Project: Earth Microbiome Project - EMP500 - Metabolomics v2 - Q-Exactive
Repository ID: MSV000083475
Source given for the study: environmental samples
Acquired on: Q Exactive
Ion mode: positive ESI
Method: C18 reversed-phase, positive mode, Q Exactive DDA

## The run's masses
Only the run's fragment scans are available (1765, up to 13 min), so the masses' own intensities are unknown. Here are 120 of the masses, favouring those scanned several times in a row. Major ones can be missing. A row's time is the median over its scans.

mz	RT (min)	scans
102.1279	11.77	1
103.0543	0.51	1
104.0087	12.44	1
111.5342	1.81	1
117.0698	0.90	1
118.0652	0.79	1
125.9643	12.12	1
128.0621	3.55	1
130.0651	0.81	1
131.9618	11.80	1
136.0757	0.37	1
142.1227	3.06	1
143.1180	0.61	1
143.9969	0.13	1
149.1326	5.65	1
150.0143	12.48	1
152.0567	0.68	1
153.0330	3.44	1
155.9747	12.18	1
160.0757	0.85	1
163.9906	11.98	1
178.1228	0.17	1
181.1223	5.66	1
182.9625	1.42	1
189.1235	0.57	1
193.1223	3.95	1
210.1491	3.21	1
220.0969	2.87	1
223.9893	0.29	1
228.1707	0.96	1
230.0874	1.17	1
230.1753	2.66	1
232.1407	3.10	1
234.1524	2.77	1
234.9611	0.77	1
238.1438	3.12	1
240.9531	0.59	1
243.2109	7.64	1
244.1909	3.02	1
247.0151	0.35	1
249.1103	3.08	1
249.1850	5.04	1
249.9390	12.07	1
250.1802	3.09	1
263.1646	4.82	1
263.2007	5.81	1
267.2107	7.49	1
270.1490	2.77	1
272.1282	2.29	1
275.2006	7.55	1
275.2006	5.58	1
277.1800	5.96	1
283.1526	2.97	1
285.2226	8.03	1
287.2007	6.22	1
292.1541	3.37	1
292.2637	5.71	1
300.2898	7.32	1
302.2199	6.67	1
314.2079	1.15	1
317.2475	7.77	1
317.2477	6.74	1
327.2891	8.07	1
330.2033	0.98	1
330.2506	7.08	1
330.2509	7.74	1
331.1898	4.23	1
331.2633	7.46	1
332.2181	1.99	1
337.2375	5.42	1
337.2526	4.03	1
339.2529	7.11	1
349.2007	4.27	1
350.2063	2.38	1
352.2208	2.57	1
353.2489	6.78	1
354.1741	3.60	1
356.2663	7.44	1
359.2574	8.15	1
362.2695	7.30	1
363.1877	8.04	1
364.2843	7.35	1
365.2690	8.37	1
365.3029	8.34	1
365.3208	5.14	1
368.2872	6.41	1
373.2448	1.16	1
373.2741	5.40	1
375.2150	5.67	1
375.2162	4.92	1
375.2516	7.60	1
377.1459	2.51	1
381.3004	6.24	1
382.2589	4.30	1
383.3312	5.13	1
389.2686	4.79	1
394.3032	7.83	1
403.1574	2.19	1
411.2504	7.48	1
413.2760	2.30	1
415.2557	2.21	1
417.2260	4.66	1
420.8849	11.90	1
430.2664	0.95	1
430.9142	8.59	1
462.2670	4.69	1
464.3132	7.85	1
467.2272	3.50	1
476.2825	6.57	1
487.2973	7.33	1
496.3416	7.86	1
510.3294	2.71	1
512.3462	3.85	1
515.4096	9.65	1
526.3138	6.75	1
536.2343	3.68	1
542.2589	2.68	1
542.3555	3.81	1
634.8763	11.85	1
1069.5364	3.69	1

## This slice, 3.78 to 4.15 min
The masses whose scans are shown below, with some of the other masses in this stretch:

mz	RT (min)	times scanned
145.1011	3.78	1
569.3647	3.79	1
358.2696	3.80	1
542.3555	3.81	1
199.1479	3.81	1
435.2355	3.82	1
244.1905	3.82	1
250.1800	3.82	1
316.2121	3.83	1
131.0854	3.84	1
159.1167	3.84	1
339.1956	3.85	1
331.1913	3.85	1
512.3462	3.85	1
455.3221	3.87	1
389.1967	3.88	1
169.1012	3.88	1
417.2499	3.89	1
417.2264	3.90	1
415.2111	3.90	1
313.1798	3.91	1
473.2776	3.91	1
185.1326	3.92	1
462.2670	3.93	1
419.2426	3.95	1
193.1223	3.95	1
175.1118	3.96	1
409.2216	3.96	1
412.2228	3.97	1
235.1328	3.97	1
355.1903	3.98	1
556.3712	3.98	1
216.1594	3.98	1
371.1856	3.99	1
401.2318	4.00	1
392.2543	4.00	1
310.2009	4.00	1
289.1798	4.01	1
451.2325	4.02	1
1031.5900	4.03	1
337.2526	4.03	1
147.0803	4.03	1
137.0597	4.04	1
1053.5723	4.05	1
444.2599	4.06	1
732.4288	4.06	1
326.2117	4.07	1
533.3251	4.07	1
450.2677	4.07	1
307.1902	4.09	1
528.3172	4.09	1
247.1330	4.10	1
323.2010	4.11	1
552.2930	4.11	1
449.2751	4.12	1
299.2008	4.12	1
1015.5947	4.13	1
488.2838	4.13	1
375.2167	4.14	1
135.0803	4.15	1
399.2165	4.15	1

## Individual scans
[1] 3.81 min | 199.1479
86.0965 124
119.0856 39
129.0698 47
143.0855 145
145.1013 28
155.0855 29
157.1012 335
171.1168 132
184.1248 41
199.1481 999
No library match. Formula: undetermined. Mass differences fit C2H4 to 171.1168, C3H6 to 157.1012, C4H8 to 143.0855. By mass alone: 171.1168 C13H15+, 157.1012 C12H13+, 155.0855 C12H11+, 145.1013 C11H13+, 143.0855 C11H11+, 129.0698 C10H9+, 119.0856 C9H11+.

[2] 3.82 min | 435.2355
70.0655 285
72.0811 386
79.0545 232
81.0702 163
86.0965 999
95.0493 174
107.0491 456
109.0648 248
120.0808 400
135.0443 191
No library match. Formula: undetermined. By mass alone: 120.0808 C8H10N+, 109.0648 C7H9O+, 107.0491 C7H7O+, 95.0493 C6H7O+, 86.0965 C5H12N+, 81.0702 C6H9+, 79.0545 C6H7+, 72.0811 C4H10N+, 70.0655 C4H8N+. Often a marker: 120.0808 (phenylalanine immonium), 86.0965 (leucine or isoleucine immonium), 70.0655 (proline immonium); isomers are possible.

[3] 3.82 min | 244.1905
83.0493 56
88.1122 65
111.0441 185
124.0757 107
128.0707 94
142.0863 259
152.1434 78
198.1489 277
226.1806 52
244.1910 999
C13H26NO3+; most likely C13H25NO3 as [M+H]+. No structure assigned. (p = 0.76).
Fragment ions: m/z 83.0493 C5H7O+; m/z 88.1122 C5H14N+; m/z 111.0441 C6H7O2+; m/z 124.0757 C7H10NO+; m/z 128.0707 C6H10NO2+; m/z 142.0863 C7H12NO2+; m/z 152.1434 C10H18N+ (C3H8O3 lost); m/z 198.1489 C11H20NO2+ (C2H6O lost); m/z 226.1806 C13H24NO2+ (H2O lost); m/z 244.1910 C13H26NO3+ (precursor)

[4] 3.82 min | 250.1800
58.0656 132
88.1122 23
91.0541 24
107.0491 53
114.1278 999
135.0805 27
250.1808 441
C15H24NO2+; most likely C15H23NO2 as [M+H]+. No structure assigned. (p = 0.93).
Fragment ions: m/z 58.0656 C3H8N+; m/z 107.0491 C7H7O+; m/z 114.1278 C7H16N+; m/z 250.1808 C15H24NO2+ (precursor)

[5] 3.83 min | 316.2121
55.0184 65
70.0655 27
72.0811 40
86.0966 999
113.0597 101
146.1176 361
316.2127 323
Ion formula probably C16H30NO5+. Another ion of the same compound would help confirm this. (p = 0.80).
Fragment ions: m/z 55.0184 C3H3O+; m/z 113.0597 C6H9O2+; m/z 316.2127 C16H30NO5+ (precursor)

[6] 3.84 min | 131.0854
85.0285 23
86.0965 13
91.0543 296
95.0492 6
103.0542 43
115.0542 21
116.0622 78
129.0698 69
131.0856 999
Ion formula C10H11+; adduct and structure open. (p = 1.00).
Fragment ions: m/z 91.0543 C7H7+ (C3H4 lost); m/z 103.0542 C8H7+ (C2H4 lost); m/z 115.0542 C9H7+ (CH4 lost); m/z 116.0622 C9H8+•

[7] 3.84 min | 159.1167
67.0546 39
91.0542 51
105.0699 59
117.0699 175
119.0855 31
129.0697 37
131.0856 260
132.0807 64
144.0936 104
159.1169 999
Ion formula C12H15+; adduct and structure open. (p = 1.00).
Fragment ions: m/z 67.0546 C5H7+ (C7H8 lost); m/z 91.0542 C7H7+ (C5H8 lost); m/z 105.0699 C8H9+ (C4H6 lost); m/z 117.0699 C9H9+ (C3H6 lost); m/z 119.0855 C9H11+ (C3H4 lost); m/z 129.0697 C10H9+ (C2H6 lost); m/z 144.0936 C11H12+•; m/z 159.1169 C12H15+ (precursor)

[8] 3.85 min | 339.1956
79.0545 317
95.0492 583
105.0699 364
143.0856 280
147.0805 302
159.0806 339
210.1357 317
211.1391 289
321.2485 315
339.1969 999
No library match. Formula: undetermined. By mass alone: 143.0856 C11H11+, 105.0699 C8H9+, 95.0492 C6H7O+, 79.0545 C6H7+.

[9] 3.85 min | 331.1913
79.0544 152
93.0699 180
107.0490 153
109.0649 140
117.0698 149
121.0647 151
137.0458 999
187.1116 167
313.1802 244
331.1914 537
Ion formula C20H27O4+; adduct and structure open. (p = 0.94).
Fragment ions: m/z 79.0544 C6H7+; m/z 93.0699 C7H9+; m/z 107.0490 C7H7O+; m/z 109.0649 C7H9O+; m/z 117.0698 C9H9+; m/z 121.0647 C8H9O+; m/z 187.1116 C13H15O+; m/z 313.1802 C20H25O3+ (H2O lost); m/z 331.1914 C20H27O4+ (precursor)

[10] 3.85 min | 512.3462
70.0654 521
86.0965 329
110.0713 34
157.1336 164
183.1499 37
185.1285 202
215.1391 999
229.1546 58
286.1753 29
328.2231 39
C25H46N5O6+; most likely C25H45N5O6 as [M+H]+. No structure assigned. (p = 0.99).
Fragment ions: m/z 70.0654 C4H8N+; m/z 86.0965 C5H12N+; m/z 157.1336 C8H17N2O+; m/z 185.1285 C9H17N2O2+; m/z 215.1391 C10H19N2O3+; m/z 229.1546 C11H21N2O3+

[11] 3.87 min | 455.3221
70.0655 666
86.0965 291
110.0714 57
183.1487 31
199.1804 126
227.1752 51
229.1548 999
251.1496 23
Ion formula C23H43N4O5+; adduct and structure open. (p = 1.00).
Fragment ions: m/z 70.0655 C4H8N+; m/z 86.0965 C5H12N+; m/z 110.0714 C5H8N3+; m/z 199.1804 C11H23N2O+; m/z 227.1752 C12H23N2O2+; m/z 229.1548 C11H21N2O3+

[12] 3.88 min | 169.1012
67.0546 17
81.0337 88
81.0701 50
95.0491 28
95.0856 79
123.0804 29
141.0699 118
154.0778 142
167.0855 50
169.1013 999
Ion formula C13H13+; adduct and structure open. (p = 0.99).
Fragment ions: m/z 67.0546 C5H7+; m/z 81.0701 C6H9+ (C7H4 lost); m/z 141.0699 C11H9+ (C2H4 lost); m/z 154.0778 C12H10+•; m/z 169.1013 C13H13+ (precursor)

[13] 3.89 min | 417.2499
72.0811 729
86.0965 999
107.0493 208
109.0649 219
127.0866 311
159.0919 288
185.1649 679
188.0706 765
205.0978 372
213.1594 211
C22H33N4O4+; most likely C22H32N4O4 as [M+H]+. No structure assigned. (p = 0.74).
Fragment ions: m/z 72.0811 C4H10N+; m/z 86.0965 C5H12N+; m/z 107.0493 C7H7O+; m/z 109.0649 C7H9O+; m/z 127.0866 C6H11N2O+; m/z 159.0919 C10H11N2+; m/z 185.1649 C10H21N2O+; m/z 188.0706 C11H10NO2+; m/z 205.0978 C11H13N2O2+; m/z 213.1594 C11H21N2O2+
Possible structures for C22H32N4O4 [M+H]+ (probability): 0.17 CCC(C)C(NC(=O)C(N)C(C)C)C(=O)NC(Cc1c[nH]c2ccccc12)C(=O)O; 0.09 CCC(C)C(N)C(=O)NC(C(=O)NC(Cc1c[nH]c2ccccc12)C(=O)O)C(C)C; 0.08 CC(C)CC(NC(=O)C(N)C(C)C)C(=O)NC(Cc1c[nH]c2ccccc12)C(=O)O; 0.05 CCCC(NC(=O)C(N)C(C)CC)C(=O)NC(Cc1c[nH]c2ccccc12)C(=O)O (in silico); 0.61 not listed

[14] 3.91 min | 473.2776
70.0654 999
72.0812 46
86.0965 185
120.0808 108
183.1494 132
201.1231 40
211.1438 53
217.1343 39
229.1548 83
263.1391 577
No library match. Formula: undetermined. By mass alone: 120.0808 C8H10N+, 86.0965 C5H12N+, 70.0654 C4H8N+. Often a marker: 86.0965 (leucine or isoleucine immonium), 70.0654 (proline immonium); isomers are possible.

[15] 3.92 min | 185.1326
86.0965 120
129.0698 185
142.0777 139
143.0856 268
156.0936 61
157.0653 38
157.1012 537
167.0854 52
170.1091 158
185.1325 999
Precursor ion composition C14H17+; no structure assigned.
Fragment ions: m/z 129.0698 C10H9+ (C4H8 lost); m/z 142.0777 C11H10+•; m/z 143.0856 C11H11+ (C3H6 lost); m/z 156.0936 C12H12+•; m/z 157.1012 C12H13+ (C2H4 lost); m/z 170.1091 C13H14+•; m/z 185.1325 C14H17+ (precursor)

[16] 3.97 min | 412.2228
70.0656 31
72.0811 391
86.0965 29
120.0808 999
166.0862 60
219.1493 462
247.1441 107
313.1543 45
C23H30N3O4+; most likely C23H29N3O4 as [M+H]+. No structure assigned. (p = 1.00).
Fragment ions: m/z 72.0811 C4H10N+; m/z 120.0808 C8H10N+; m/z 166.0862 C9H12NO2+; m/z 219.1493 C13H19N2O+; m/z 247.1441 C14H19N2O2+; m/z 313.1543 C18H21N2O3+ (C5H9NO lost)

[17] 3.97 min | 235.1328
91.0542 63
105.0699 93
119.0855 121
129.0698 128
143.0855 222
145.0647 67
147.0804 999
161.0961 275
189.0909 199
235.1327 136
Ion formula C14H19O3+; adduct and structure open. (p = 1.00).
Fragment ions: m/z 91.0542 C7H7+; m/z 105.0699 C8H9+; m/z 119.0855 C9H11+; m/z 129.0698 C10H9+; m/z 143.0855 C11H11+ (C3H8O3 lost); m/z 145.0647 C10H9O+ (C4H10O2 lost); m/z 147.0804 C10H11O+ (C4H8O2 lost); m/z 161.0961 C11H13O+ (C3H6O2 lost); m/z 189.0909 C12H13O2+ (C2H6O lost); m/z 235.1327 C14H19O3+ (precursor)

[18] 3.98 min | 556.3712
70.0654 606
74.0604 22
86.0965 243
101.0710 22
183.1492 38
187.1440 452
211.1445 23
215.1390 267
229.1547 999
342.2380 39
C27H50N5O7+; most likely C27H49N5O7 as [M+H]+. No structure assigned. (p = 0.99).
Fragment ions: m/z 70.0654 C4H8N+; m/z 86.0965 C5H12N+; m/z 187.1440 C9H19N2O2+; m/z 215.1390 C10H19N2O3+; m/z 229.1547 C11H21N2O3+

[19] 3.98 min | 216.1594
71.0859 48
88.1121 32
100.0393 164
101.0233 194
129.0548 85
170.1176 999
C11H22NO3+; most likely C11H21NO3 as [M+H]+. No structure assigned. (p = 0.99).
Fragment ions: m/z 71.0859 C5H11+; m/z 100.0393 C4H6NO2+; m/z 101.0233 C4H5O3+; m/z 129.0548 C6H9O3+ (C5H13N lost); m/z 170.1176 C9H16NO2+ (C2H6O lost)
Possible structures for C11H21NO3 [M+H]+ (probability): 0.48 ethyl 4-oxo-4-(pentylamino)butanoate, CCCCCNC(=O)CCC(=O)OCC; 0.13 ethyl 4-(3-methylbutylamino)-4-oxobutanoate, CCOC(=O)CCC(=O)NCCC(C)C; 0.09 ethyl 4-(2-methylbutylamino)-4-oxobutanoate, CCOC(=O)CCC(=O)NCC(C)CC; 0.30 not listed

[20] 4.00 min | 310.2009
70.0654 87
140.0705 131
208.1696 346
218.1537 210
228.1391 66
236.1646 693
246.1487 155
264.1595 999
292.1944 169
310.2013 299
Ion formula C17H28NO4+; adduct and structure open. (p = 0.95).
Fragment ions: m/z 70.0654 C4H8N+; m/z 140.0705 C7H10NO2+; m/z 208.1696 C13H22NO+; m/z 218.1537 C14H20NO+ (C3H8O3 lost); m/z 228.1391 C15H18NO+; m/z 236.1646 C14H22NO2+ (C3H6O2 lost); m/z 246.1487 C15H20NO2+; m/z 264.1595 C15H22NO3+ (C2H6O lost); m/z 310.2013 C17H28NO4+ (precursor)

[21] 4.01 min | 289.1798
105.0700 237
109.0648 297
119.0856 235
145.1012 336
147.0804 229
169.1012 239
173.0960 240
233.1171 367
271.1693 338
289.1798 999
Ion formula C18H25O3+; adduct and structure open. (p = 0.99).
Fragment ions: m/z 105.0700 C8H9+; m/z 109.0648 C7H9O+; m/z 119.0856 C9H11+; m/z 145.1012 C11H13+; m/z 147.0804 C10H11O+; m/z 169.1012 C13H13+; m/z 173.0960 C12H13O+; m/z 233.1171 C14H17O3+ (C4H8 lost); m/z 271.1693 C18H23O2+ (H2O lost); m/z 289.1798 C18H25O3+ (precursor)
Possible structures for C18H26O4 [M+H-H2O]+ (probability): 0.18 CCC=CCC1=C(C=CC(O)CCCCC(=O)O)CCC1=O; 0.12 CCC(O)C=CC1C(=O)C=CC1CC=CCCCCC(=O)O; 0.07 CCC(O)C=CC1C=CC(=O)C1CC=CCCCCC(=O)O; 0.06 CCC1C(=O)C=CC1C=CC(O)CC=CCCCCC(=O)O; 0.04 CCC=CCC1C=CC(=O)C1C=CC(O)CCCCC(=O)O; 0.53 not listed

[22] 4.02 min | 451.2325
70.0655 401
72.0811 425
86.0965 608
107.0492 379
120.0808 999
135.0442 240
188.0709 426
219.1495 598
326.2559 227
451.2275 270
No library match. Formula: undetermined. By mass alone: 120.0808 C8H10N+, 107.0492 C7H7O+, 86.0965 C5H12N+, 72.0811 C4H10N+, 70.0655 C4H8N+. Often a marker: 120.0808 (phenylalanine immonium), 86.0965 (leucine or isoleucine immonium), 70.0655 (proline immonium); isomers are possible.

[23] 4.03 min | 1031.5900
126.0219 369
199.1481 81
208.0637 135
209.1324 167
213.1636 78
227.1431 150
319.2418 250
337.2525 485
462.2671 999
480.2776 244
Ion formula C52H91N2O14S2+; adduct and structure open. (p = 1.00). Class: Steroids and steroid derivatives.
Fragment ions: m/z 126.0219 C2H8NO3S+; m/z 199.1481 C15H19+; m/z 208.0637 C7H14NO4S+; m/z 213.1636 C16H21+; m/z 227.1431 C16H19O+; m/z 462.2671 C26H40NO4S+; m/z 480.2776 C26H42NO5S+

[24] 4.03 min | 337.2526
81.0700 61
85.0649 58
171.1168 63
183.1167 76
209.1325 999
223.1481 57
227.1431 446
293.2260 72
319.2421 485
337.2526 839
Ion formula probably C24H33O+. (p = 0.84).
Fragment ions: m/z 81.0700 C6H9+; m/z 85.0649 C5H9O+; m/z 171.1168 C13H15+; m/z 183.1167 C14H15+; m/z 209.1325 C16H17+; m/z 223.1481 C17H19+; m/z 227.1431 C16H19O+; m/z 293.2260 C22H29+ (C2H4O lost); m/z 319.2421 C24H31+ (H2O lost); m/z 337.2526 C24H33O+ (precursor)

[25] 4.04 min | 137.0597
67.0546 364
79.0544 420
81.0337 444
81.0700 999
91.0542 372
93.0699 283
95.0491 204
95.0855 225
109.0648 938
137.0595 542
Ion formula C8H9O2+; adduct and structure open. (p = 1.00).
Fragment ions: m/z 67.0546 C5H7+ (C3H2O2 lost); m/z 79.0544 C6H7+ (C2H2O2 lost); m/z 81.0337 C5H5O+ (C3H4O lost); m/z 81.0700 C6H9+ (C2O2 lost); m/z 91.0542 C7H7+ (CH2O2 lost); m/z 93.0699 C7H9+ (CO2 lost); m/z 95.0491 C6H7O+ (C2H2O lost); m/z 109.0648 C7H9O+ (CO lost); m/z 137.0595 C8H9O2+ (precursor)

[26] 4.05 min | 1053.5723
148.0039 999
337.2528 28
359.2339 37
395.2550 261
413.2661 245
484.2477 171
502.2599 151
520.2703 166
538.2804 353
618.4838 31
Ion formula C52H90N2NaO14S2+; adduct and structure open. (p = 1.00)

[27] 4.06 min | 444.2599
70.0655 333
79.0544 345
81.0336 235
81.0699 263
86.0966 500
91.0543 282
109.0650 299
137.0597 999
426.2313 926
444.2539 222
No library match. Formula: undetermined. By mass alone: 109.0650 C7H9O+, 91.0543 C7H7+, 86.0966 C5H12N+, 81.0699 C6H9+, 81.0336 C5H5O+, 79.0544 C6H7+, 70.0655 C4H8N+. Often a marker: 91.0543 (benzyl or tropylium), 86.0966 (leucine or isoleucine immonium), 70.0655 (proline immonium); isomers are possible.

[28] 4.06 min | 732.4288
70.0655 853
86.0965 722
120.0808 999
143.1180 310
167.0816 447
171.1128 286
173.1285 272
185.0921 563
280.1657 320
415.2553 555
C36H58N7O9+; most likely C36H57N7O9 as [M+H]+. No structure assigned. (p = 0.96).
Fragment ions: m/z 70.0655 C4H8N+; m/z 86.0965 C5H12N+; m/z 120.0808 C8H10N+; m/z 143.1180 C7H15N2O+; m/z 167.0816 C8H11N2O2+; m/z 171.1128 C8H15N2O2+; m/z 173.1285 C8H17N2O2+; m/z 185.0921 C8H13N2O3+; m/z 280.1657 C14H22N3O3+; m/z 415.2553 C19H35N4O6+

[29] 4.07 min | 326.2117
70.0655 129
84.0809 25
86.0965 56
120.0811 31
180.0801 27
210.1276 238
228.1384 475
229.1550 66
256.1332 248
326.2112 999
C21H28NO2+; most likely C21H27NO2 as [M+H]+. No structure assigned. (p = 0.83).
Fragment ions: m/z 70.0655 C4H8N+; m/z 84.0809 C5H10N+; m/z 86.0965 C5H12N+; m/z 120.0811 C8H10N+; m/z 180.0801 C13H10N+; m/z 210.1276 C15H16N+; m/z 228.1384 C15H18NO+ (C6H10O lost); m/z 256.1332 C16H18NO2+ (C5H10 lost); m/z 326.2112 C21H28NO2+ (precursor)

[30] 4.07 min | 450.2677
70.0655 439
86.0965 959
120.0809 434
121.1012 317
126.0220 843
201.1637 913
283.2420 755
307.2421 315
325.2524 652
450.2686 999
Ion formula C25H40NO4S+; adduct and structure open. (p = 0.99).
Fragment ions: m/z 70.0655 C4H8N+; m/z 86.0965 C5H12N+; m/z 120.0809 C8H10N+; m/z 121.1012 C9H13+; m/z 126.0220 C2H8NO3S+; m/z 201.1637 C15H21+; m/z 283.2420 C21H31+; m/z 307.2421 C23H31+; m/z 325.2524 C23H33O+; m/z 450.2686 C25H40NO4S+ (precursor)

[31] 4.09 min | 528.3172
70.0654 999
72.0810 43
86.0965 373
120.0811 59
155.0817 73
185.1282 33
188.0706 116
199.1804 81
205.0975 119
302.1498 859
C28H42N5O5+; most likely C28H41N5O5 as [M+H]+. No structure assigned. (p = 0.98).
Fragment ions: m/z 70.0654 C4H8N+; m/z 72.0810 C4H10N+; m/z 86.0965 C5H12N+; m/z 120.0811 C8H10N+; m/z 155.0817 C7H11N2O2+; m/z 188.0706 C11H10NO2+; m/z 199.1804 C11H23N2O+; m/z 205.0975 C11H13N2O2+; m/z 302.1498 C16H20N3O3+
Possible structures for C28H41N5O5 [M+H]+ (probability): 0.07 CCC(C)C(NC(=O)C(N)CC(C)C)C(=O)N1CCCC1C(=O)NC(Cc1c[nH]c2ccccc12)C(=O)O (in silico); 0.04 CCC(C)C(N)C(=O)NC(C(=O)N1CCCC1C(=O)NC(Cc1c[nH]c2ccccc12)C(=O)O)C(C)CC (in silico); 0.89 not listed

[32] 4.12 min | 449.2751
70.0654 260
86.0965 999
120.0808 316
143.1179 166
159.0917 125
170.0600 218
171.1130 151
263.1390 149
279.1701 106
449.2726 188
C23H37N4O5+; most likely C23H36N4O5 as [M+H]+. No structure assigned. (p = 0.72).
Fragment ions: m/z 70.0654 C4H8N+; m/z 86.0965 C5H12N+; m/z 120.0808 C8H10N+; m/z 143.1179 C7H15N2O+; m/z 159.0917 C10H11N2+; m/z 170.0600 C11H8NO+; m/z 171.1130 C8H15N2O2+; m/z 263.1390 C14H19N2O3+; m/z 279.1701 C15H23N2O3+; m/z 449.2726 C23H37N4O5+ (precursor)

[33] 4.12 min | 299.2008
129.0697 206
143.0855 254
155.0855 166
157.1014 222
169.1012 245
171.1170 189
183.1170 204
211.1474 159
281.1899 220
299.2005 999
Ion formula C20H27O2+; adduct and structure open. (p = 1.00).
Fragment ions: m/z 129.0697 C10H9+; m/z 143.0855 C11H11+; m/z 155.0855 C12H11+; m/z 157.1014 C12H13+; m/z 169.1012 C13H13+; m/z 171.1170 C13H15+; m/z 183.1170 C14H15+; m/z 211.1474 C16H19+ (C4H8O2 lost); m/z 281.1899 C20H25O+ (H2O lost); m/z 299.2005 C20H27O2+ (precursor)

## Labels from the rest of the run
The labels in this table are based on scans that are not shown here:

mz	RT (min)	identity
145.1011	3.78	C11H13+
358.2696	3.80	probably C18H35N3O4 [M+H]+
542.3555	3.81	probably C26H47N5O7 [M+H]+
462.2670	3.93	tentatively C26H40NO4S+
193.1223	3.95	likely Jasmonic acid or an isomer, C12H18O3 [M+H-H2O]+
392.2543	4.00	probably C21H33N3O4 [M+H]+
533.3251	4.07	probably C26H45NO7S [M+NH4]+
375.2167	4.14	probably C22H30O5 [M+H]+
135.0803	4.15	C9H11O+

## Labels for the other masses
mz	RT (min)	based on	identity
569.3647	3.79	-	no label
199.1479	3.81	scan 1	no label
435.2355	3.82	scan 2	no label
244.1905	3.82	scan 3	probably C13H25NO3 [M+H]+
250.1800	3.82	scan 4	probably C15H23NO2 [M+H]+
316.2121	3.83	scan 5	tentatively C16H30NO5+
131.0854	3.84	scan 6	C10H11+
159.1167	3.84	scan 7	C12H15+
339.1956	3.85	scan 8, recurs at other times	no label (perhaps background, or a peak's tail)
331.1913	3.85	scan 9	C20H27O4+
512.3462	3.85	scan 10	probably C25H45N5O6 [M+H]+
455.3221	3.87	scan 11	C23H43N4O5+
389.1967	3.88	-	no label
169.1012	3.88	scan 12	C13H13+
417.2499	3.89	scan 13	probably C22H32N4O4 [M+H]+
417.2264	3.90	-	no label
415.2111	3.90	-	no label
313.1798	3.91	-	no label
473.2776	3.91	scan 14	no label
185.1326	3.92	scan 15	C14H17+
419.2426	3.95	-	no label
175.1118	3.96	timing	probably [M+H-2H2O]+ of the molecule that gives 193.1223 (likely Jasmonic acid or an isomer)
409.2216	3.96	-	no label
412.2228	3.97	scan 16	probably C23H29N3O4 [M+H]+
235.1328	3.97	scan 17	C14H19O3+
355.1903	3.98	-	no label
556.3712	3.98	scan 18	probably C27H49N5O7 [M+H]+
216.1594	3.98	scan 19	probably C11H21NO3 [M+H]+
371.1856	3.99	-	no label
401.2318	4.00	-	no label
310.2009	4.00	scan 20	C17H28NO4+
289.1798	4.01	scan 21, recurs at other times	C18H25O3+ (perhaps background, or a peak's tail)
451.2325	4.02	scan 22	no label
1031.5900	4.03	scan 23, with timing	probably [2M+H]+ of the molecule that gives 533.3251 (C26H45NO7S)
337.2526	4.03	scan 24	tentatively C24H33O+
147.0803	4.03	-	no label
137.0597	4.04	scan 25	C8H9O2+
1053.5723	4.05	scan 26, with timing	probably [2M+Na]+ of the molecule that gives 533.3251 (C26H45NO7S)
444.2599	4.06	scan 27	no label
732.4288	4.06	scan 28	probably C36H57N7O9 [M+H]+
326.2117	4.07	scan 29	probably C21H27NO2 [M+H]+
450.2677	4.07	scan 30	C25H40NO4S+
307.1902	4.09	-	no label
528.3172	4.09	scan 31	probably C28H41N5O5 [M+H]+
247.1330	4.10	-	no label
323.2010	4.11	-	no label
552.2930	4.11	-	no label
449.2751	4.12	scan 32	probably C23H36N4O5 [M+H]+
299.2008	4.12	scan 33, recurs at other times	C20H27O2+ (perhaps background, or a peak's tail)
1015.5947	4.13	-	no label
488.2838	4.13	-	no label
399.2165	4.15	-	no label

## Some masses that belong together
- At 3.95 min, 2 masses probably come from one molecule, likely Jasmonic acid or an isomer (C12H18O3): 193.1223 [M+H-H2O]+ and 175.1118 [M+H-2H2O]+.
- At 4.07 min, 3 masses probably come from one molecule, C26H45NO7S: 533.3251 [M+NH4]+, 1031.5900 [2M+H]+ and 1053.5723 [2M+Na]+.